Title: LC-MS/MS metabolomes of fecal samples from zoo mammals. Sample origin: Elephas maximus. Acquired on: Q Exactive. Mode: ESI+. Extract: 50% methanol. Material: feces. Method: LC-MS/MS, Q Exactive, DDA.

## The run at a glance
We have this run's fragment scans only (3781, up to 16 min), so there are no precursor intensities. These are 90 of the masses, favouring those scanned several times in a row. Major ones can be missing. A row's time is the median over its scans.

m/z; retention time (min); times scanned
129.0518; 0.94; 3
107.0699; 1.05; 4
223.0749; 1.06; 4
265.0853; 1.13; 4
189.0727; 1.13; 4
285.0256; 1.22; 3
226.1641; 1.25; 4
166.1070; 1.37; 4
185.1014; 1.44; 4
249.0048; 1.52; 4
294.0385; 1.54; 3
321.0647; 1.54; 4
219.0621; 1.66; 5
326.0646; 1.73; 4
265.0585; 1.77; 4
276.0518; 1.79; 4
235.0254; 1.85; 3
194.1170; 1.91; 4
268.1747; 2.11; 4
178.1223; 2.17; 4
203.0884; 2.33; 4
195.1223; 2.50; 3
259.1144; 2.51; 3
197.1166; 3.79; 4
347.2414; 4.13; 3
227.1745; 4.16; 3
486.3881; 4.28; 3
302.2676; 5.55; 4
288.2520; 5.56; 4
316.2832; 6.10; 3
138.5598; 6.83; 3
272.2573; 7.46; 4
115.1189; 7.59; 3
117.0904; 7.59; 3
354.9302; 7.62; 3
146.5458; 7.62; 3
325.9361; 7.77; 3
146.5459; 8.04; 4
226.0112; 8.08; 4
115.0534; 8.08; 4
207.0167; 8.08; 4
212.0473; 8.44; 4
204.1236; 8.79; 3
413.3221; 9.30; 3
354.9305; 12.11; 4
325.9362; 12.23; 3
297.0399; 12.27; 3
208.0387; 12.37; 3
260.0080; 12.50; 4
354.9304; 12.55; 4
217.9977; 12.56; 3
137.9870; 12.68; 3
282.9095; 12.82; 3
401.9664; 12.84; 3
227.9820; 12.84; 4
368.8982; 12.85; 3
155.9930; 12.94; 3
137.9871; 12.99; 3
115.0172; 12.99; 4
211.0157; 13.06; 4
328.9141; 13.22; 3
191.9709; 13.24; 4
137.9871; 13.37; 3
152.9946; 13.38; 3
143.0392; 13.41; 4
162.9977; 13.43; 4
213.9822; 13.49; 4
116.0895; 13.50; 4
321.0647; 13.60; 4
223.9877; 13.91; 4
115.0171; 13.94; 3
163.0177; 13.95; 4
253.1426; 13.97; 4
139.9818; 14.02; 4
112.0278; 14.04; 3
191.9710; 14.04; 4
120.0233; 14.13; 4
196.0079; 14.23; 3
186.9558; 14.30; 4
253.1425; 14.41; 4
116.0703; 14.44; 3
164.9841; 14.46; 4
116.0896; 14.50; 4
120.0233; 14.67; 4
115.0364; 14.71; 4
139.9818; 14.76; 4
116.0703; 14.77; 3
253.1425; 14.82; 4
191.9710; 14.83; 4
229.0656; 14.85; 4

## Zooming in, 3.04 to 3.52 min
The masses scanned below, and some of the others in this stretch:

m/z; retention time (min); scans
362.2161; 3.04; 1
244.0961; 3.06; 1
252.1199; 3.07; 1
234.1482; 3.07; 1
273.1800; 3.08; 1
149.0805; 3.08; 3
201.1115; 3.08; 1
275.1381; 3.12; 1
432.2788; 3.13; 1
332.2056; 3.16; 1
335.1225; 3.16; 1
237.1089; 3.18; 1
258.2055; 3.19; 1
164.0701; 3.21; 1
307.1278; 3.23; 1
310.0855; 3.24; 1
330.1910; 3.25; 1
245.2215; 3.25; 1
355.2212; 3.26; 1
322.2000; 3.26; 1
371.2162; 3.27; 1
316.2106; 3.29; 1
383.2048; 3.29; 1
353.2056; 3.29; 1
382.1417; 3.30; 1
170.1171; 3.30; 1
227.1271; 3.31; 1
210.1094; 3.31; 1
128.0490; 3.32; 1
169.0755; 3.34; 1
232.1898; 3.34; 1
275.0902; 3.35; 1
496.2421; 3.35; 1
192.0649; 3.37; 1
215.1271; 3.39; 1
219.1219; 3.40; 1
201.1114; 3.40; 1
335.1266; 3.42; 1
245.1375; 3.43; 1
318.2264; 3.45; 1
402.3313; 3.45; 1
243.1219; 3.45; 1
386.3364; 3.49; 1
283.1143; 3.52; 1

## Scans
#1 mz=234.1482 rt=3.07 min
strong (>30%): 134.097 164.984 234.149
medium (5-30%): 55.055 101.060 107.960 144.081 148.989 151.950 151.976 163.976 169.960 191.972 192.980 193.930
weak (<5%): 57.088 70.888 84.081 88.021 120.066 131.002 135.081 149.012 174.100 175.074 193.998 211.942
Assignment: Ion formula probably C14H20NO2+.

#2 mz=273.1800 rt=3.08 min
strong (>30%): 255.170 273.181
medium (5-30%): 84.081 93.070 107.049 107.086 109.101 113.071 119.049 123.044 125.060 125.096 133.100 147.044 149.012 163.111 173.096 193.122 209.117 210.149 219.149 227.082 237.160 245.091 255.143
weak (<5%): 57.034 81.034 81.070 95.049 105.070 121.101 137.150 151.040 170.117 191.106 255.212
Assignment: Ion formula C13H25N2O4+; adduct and structure open. This scan alone may not settle the call.
Annotated peaks: 273.181 = precursor; 255.170 = C13H23N2O3+ loss of H2O; 237.160 = C13H21N2O2+ loss of 2 H2O; 219.149 = C13H19N2O+ loss of 3 H2O; 210.149 = C12H20NO2+ loss of CH5NO2; 209.117 = C12H17O3+; 193.122 = C12H17O2+; 191.106 = C12H15O2+; 173.096 = C12H13O+; 170.117 = C9H16NO2+; 163.111 = C11H15O+; 147.044 = C9H7O2+; 133.100 = C10H13+; 125.096 = C8H13O+; 125.060 = C7H9O2+; 123.044 = C7H7O2+; 121.101 = C9H13+; 119.049 = C8H7O+; 113.071 = C5H9N2O+; 109.101 = C8H13+; 107.086 = C8H11+; 107.049 = C7H7O+; 105.070 = C8H9+; 95.049 = C6H7O+; 93.070 = C7H9+; 84.081 = C5H10N+; 81.070 = C6H9+; 81.034 = C5H5O+; 57.034 = C3H5O+

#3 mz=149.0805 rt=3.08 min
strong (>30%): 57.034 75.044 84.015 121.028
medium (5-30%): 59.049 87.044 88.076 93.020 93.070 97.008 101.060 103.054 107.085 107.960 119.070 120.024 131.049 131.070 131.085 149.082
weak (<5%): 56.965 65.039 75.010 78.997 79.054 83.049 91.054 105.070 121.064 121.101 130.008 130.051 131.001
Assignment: Ion formula C6H13O4+; adduct and structure open.
Annotated peaks: 149.082 = precursor; 131.070 = C6H11O3+ loss of H2O; 119.070 = C5H11O3+ loss of CH2O; 101.060 = C5H9O2+ loss of CH4O2; 87.044 = C4H7O2+ loss of C2H6O2; 75.044 = C3H7O2+ loss of C3H6O2; 59.049 = C3H7O+ loss of C3H6O3; 57.034 = C3H5O+ loss of C3H8O3

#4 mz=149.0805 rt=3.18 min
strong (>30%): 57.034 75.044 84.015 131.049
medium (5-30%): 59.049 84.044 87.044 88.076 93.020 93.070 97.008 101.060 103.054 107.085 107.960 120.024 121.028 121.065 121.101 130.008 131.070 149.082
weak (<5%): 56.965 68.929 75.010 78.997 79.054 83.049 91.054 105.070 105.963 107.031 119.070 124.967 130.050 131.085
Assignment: Ion formula C6H13O4+; adduct and structure open.
Annotated peaks: 149.082 = precursor; 131.070 = C6H11O3+ loss of H2O; 119.070 = C5H11O3+ loss of CH2O; 101.060 = C5H9O2+ loss of CH4O2; 87.044 = C4H7O2+ loss of C2H6O2; 75.044 = C3H7O2+ loss of C3H6O2; 59.049 = C3H7O+ loss of C3H6O3; 57.034 = C3H5O+ loss of C3H8O3

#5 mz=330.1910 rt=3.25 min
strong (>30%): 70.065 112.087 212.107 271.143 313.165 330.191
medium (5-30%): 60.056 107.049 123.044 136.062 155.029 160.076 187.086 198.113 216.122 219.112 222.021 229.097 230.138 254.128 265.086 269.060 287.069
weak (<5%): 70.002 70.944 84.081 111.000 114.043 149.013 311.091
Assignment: Tentatively H-Arg-4MbetaNA, COc1cc(NC(=O)C(N)CCCN=C(N)N)cc2ccccc12 or a related isomer (C17H23N5O2, [M+H]+).
Annotated peaks: 330.191 = precursor; 313.165 = C17H21N4O2+ loss of NH3; 254.128 = C15H16N3O+ loss of C2H8N2O; 229.097 = C13H13N2O2+; 219.112 = C12H15N2O2+; 212.107 = C14H14NO+; 187.086 = C11H11N2O+; 160.076 = C10H10NO+; 136.062 = C5H6N5+; 123.044 = C7H7O2+; 112.087 = C5H10N3+; 107.049 = C7H7O+; 84.081 = C5H10N+; 70.065 = C4H8N+

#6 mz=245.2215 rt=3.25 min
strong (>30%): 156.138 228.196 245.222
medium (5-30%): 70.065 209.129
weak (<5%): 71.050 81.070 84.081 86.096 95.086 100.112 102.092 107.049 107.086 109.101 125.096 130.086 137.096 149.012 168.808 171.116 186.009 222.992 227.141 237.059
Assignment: Ion formula C13H29N2O2+; adduct and structure open.
Annotated peaks: 245.222 = precursor; 228.196 = C13H26NO2+ loss of NH3; 156.138 = C9H18NO+ loss of C4H11NO; 70.065 = C4H8N+

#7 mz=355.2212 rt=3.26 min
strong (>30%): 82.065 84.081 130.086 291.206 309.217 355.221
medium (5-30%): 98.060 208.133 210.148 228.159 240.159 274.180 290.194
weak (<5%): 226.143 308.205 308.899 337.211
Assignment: Ion formula probably C18H31N2O5+. This ion alone may not settle the call.
Annotated peaks: 355.221 = precursor; 309.217 = C17H29N2O3+ loss of CH2O2; 291.206 = C17H27N2O2+ loss of CH2O2 + H2O; 274.180 = C17H24NO2+; 240.159 = C13H22NO3+; 228.159 = C12H22NO3+; 210.148 = C12H20NO2+; 208.133 = C12H18NO2+; 130.086 = C6H12NO2+; 98.060 = C5H8NO+; 84.081 = C5H10N+; 82.065 = C5H8N+

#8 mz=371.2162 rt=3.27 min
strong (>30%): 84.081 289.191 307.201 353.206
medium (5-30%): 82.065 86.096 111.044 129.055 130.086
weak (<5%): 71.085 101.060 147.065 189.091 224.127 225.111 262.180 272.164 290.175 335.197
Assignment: Ion formula C18H31N2O6+; adduct and structure open.
Annotated peaks: 353.206 = C18H29N2O5+ loss of H2O; 307.201 = C17H27N2O3+ loss of CH2O2 + H2O; 290.175 = C17H24NO3+; 289.191 = C17H25N2O2+; 262.180 = C16H24NO2+; 147.065 = C6H11O4+; 130.086 = C6H12NO2+; 129.055 = C6H9O3+; 111.044 = C6H7O2+; 86.096 = C5H12N+; 84.081 = C5H10N+; 82.065 = C5H8N+

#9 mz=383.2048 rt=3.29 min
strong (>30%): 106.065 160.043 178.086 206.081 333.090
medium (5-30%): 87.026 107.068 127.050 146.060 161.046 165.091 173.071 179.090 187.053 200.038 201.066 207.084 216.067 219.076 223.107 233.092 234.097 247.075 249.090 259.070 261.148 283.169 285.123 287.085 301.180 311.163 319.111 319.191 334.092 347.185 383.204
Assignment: Probably not a sample metabolite as such: calcium adduct ion, CaC14H35N2O7+.

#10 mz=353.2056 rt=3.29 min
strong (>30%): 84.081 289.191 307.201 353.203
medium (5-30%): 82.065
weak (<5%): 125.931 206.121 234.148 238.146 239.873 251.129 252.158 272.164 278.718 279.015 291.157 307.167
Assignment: Ion formula C18H29N2O5+; adduct and structure open. This ion alone may not settle the call.
Annotated peaks: 353.203 = precursor; 307.201 = C17H27N2O3+ loss of CH2O2; 289.191 = C17H25N2O2+ loss of CH2O2 + H2O; 84.081 = C5H10N+; 82.065 = C5H8N+

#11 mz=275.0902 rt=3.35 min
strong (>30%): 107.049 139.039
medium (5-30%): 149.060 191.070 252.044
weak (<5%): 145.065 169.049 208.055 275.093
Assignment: C15H14O5, [M+H]+: Afzelechin or an isomer (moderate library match). c1(C2Oc3cc(O)cc(O)c3CC2O)ccc(O)cc1. Belongs to Phenylpropanoids and polyketides / Flavonoids.
Annotated peaks: 275.093 = precursor; 191.070 = C11H11O3+ loss of C4H4O2; 169.049 = C8H9O4+; 149.060 = C9H9O2+; 145.065 = C10H9O+; 139.039 = C7H7O3+; 107.049 = C7H7O+

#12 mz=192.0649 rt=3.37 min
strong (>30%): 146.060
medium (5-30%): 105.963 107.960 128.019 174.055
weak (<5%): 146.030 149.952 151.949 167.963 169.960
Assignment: Ion C10H10NO3+, likely [M+H]+ of C10H9NO3; structure open.
Candidates for C10H9NO3 [M+H]+, with the chance of each: 5-hydroxyindole-3-acetic acid, O=C(O)Cc1c[nH]c2ccc(O)cc12 (21%); (2-oxo-2,3-dihydro-1H-indol-3-yl)acetic acid, O=C(O)CC1C(O)=Nc2ccccc21 (9%); something else (70%)
Annotated peaks: 174.055 = C10H8NO2+ loss of H2O; 146.060 = C9H8NO+ loss of CH2O2

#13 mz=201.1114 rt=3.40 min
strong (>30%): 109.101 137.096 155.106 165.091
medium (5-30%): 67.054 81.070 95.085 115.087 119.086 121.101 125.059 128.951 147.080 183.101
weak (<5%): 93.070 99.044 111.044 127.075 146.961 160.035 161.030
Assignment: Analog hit: Azelaic acid | O=C(O)CCCCCCCC(=O)O | [M+H]+ | delta +12.0000 | +C. So [M+H]+ of C10H16O4. The formula is firmer than the structure.
Annotated peaks: 183.101 = C10H15O3+ loss of H2O; 165.091 = C10H13O2+ loss of 2 H2O; 155.106 = C9H15O2+ loss of CH2O2; 147.080 = C10H11O+ loss of 3 H2O; 137.096 = C9H13O+ loss of CH2O2 + H2O; 121.101 = C9H13+ loss of CH4O4; 119.086 = C9H11+; 109.101 = C8H13+ loss of C2H4O4; 99.044 = C5H7O2+; 95.085 = C7H11+; 93.070 = C7H9+; 81.070 = C6H9+; 67.054 = C5H7+

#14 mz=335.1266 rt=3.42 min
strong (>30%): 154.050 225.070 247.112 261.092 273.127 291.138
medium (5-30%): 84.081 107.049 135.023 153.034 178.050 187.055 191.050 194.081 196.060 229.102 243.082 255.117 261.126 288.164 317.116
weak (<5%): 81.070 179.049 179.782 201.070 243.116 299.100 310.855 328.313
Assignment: Level 4: C21H19O4+.
Annotated peaks: 317.116 = C21H17O3+ loss of H2O; 291.138 = C20H19O2+ loss of CO2; 273.127 = C20H17O+ loss of CH2O3; 261.092 = C18H13O2+ loss of C3H6O2; 255.117 = C20H15+ loss of CH4O4; 247.112 = C18H15O+ loss of C3H4O3; 229.102 = C18H13+; 107.049 = C7H7O+

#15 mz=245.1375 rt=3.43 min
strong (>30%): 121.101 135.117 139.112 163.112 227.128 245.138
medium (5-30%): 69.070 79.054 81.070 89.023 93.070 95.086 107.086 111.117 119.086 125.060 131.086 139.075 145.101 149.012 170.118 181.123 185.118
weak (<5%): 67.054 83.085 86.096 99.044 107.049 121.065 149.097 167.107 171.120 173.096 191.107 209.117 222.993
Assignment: Ion C12H21O5+, likely [M+H]+ of C12H20O5; structure open.
Candidates for C12H20O5 [M+H]+, with the chance of each: Pandangolide 1a, CC1CCCCCC(O)C(=O)C(O)CC(=O)O1 (9%); 6-[5-(carboxymethyl)oxolan-2-yl]hexanoic acid, O=C(O)CCCCCC1CCC(CC(=O)O)O1 (5%); O=C(O)CCCCCCCC1OC(=O)CC1O (3%); something else (83%)
Annotated peaks: 245.138 = precursor; 227.128 = C12H19O4+ loss of H2O; 185.118 = C10H17O3+ loss of C2H4O2; 181.123 = C11H17O2+ loss of CH2O2 + H2O; 163.112 = C11H15O+; 149.097 = C10H13O+; 145.101 = C11H13+; 139.112 = C9H15O+; 139.075 = C8H11O2+; 135.117 = C10H15+; 131.086 = C10H11+; 125.060 = C7H9O2+; 121.101 = C9H13+; 121.065 = C8H9O+; 119.086 = C9H11+; 111.117 = C8H15+; 107.086 = C8H11+; 107.049 = C7H7O+; 95.086 = C7H11+; 93.070 = C7H9+; 89.023 = C3H5O3+; 81.070 = C6H9+; 79.054 = C6H7+; 69.070 = C5H9+

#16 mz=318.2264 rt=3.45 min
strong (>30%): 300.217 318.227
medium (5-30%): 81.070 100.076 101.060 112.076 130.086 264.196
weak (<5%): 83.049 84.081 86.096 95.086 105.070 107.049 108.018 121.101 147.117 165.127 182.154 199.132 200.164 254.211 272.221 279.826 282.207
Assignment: Ion C16H32NO5+, likely [M+H]+ of C16H31NO5; structure open.
Annotated peaks: 318.227 = precursor; 300.217 = C16H30NO4+ loss of H2O; 282.207 = C16H28NO3+ loss of 2 H2O; 272.221 = C15H30NO3+ loss of CH2O2; 264.196 = C16H26NO2+ loss of 3 H2O; 254.211 = C15H28NO2+ loss of CH2O2 + H2O; 200.164 = C11H22NO2+; 199.132 = C11H19O3+; 165.127 = C11H17O+; 130.086 = C6H12NO2+; 112.076 = C6H10NO+; 101.060 = C5H9O2+; 100.076 = C5H10NO+; 84.081 = C5H10N+; 83.049 = C5H7O+; 81.070 = C6H9+

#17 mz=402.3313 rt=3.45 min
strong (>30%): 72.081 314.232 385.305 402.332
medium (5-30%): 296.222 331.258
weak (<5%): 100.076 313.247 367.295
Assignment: Ion C21H44N3O4+, likely [M+H]+ of C21H43N3O4; structure open.
Candidates for C21H43N3O4 [M+H]+, with the chance of each: NCCCCNCCCNC(=O)CC(O)CCCCCCCCCCC(=O)O (in silico) (7%); NCCCNCCCCNC(=O)CC(O)CCCCCCCCCCC(=O)O (in silico) (4%); something else (89%)
Annotated peaks: 402.332 = precursor; 385.305 = C21H41N2O4+ loss of NH3; 331.258 = C17H35N2O4+ loss of C4H9N; 314.232 = C17H32NO4+ loss of C4H12N2; 100.076 = C5H10NO+; 72.081 = C4H10N+

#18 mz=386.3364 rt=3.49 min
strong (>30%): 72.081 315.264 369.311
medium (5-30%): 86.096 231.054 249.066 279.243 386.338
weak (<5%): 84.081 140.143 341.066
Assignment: Ion C21H44N3O3+, likely [M+H]+ of C21H43N3O3; structure open. Class: Fatty Acyls.
Candidates for C21H43N3O3 [M+H]+, with the chance of each: NCCCCNCCCCCNC(=O)CCCCCCCCCCC(=O)O (in silico) (16%); something else (84%)
Annotated peaks: 386.338 = precursor; 369.311 = C21H41N2O3+ loss of NH3; 315.264 = C17H35N2O3+ loss of C4H9N; 140.143 = C9H18N+; 86.096 = C5H12N+; 72.081 = C4H10N+

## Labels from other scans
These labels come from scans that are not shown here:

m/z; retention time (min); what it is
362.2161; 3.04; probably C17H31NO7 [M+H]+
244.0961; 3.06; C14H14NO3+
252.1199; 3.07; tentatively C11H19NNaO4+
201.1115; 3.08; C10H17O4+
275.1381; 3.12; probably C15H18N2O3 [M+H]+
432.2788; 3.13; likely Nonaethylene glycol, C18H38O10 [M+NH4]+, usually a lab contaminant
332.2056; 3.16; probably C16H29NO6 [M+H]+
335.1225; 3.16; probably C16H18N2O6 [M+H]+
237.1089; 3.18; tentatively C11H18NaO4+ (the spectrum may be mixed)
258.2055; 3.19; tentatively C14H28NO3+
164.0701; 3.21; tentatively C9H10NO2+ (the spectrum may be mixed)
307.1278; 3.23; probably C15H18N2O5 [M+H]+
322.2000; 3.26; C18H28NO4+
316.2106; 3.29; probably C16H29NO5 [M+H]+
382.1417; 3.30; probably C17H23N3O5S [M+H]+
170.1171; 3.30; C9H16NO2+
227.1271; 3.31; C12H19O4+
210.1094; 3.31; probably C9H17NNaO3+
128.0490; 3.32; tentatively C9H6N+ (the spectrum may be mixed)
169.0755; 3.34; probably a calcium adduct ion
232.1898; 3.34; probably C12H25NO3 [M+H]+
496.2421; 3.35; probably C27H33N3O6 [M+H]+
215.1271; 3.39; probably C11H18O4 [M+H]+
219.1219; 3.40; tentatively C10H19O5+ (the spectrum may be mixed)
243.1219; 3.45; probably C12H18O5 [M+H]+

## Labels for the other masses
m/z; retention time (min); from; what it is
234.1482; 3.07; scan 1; tentatively C14H20NO2+
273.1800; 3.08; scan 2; probably C13H25N2O4+
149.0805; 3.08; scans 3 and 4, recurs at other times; C6H13O4+ (perhaps background, or a peak's tail)
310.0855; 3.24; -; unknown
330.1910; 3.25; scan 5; tentatively H-Arg-4MbetaNA or an isomer, C17H23N5O2 [M+H]+
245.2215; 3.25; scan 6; C13H29N2O2+
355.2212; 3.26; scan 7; tentatively C18H31N2O5+
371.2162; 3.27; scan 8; C18H31N2O6+
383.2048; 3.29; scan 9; probably a calcium adduct ion
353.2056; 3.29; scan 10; probably C18H29N2O5+
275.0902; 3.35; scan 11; tentatively Afzelechin or an isomer, C15H14O5 [M+H]+
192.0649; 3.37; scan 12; probably C10H9NO3 [M+H]+
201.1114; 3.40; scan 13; probably C10H16O4 [M+H]+
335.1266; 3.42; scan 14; C21H19O4+
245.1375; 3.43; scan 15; probably C12H20O5 [M+H]+
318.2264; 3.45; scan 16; probably C16H31NO5 [M+H]+
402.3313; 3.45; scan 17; probably C21H43N3O4 [M+H]+
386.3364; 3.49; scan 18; probably C21H43N3O3 [M+H]+
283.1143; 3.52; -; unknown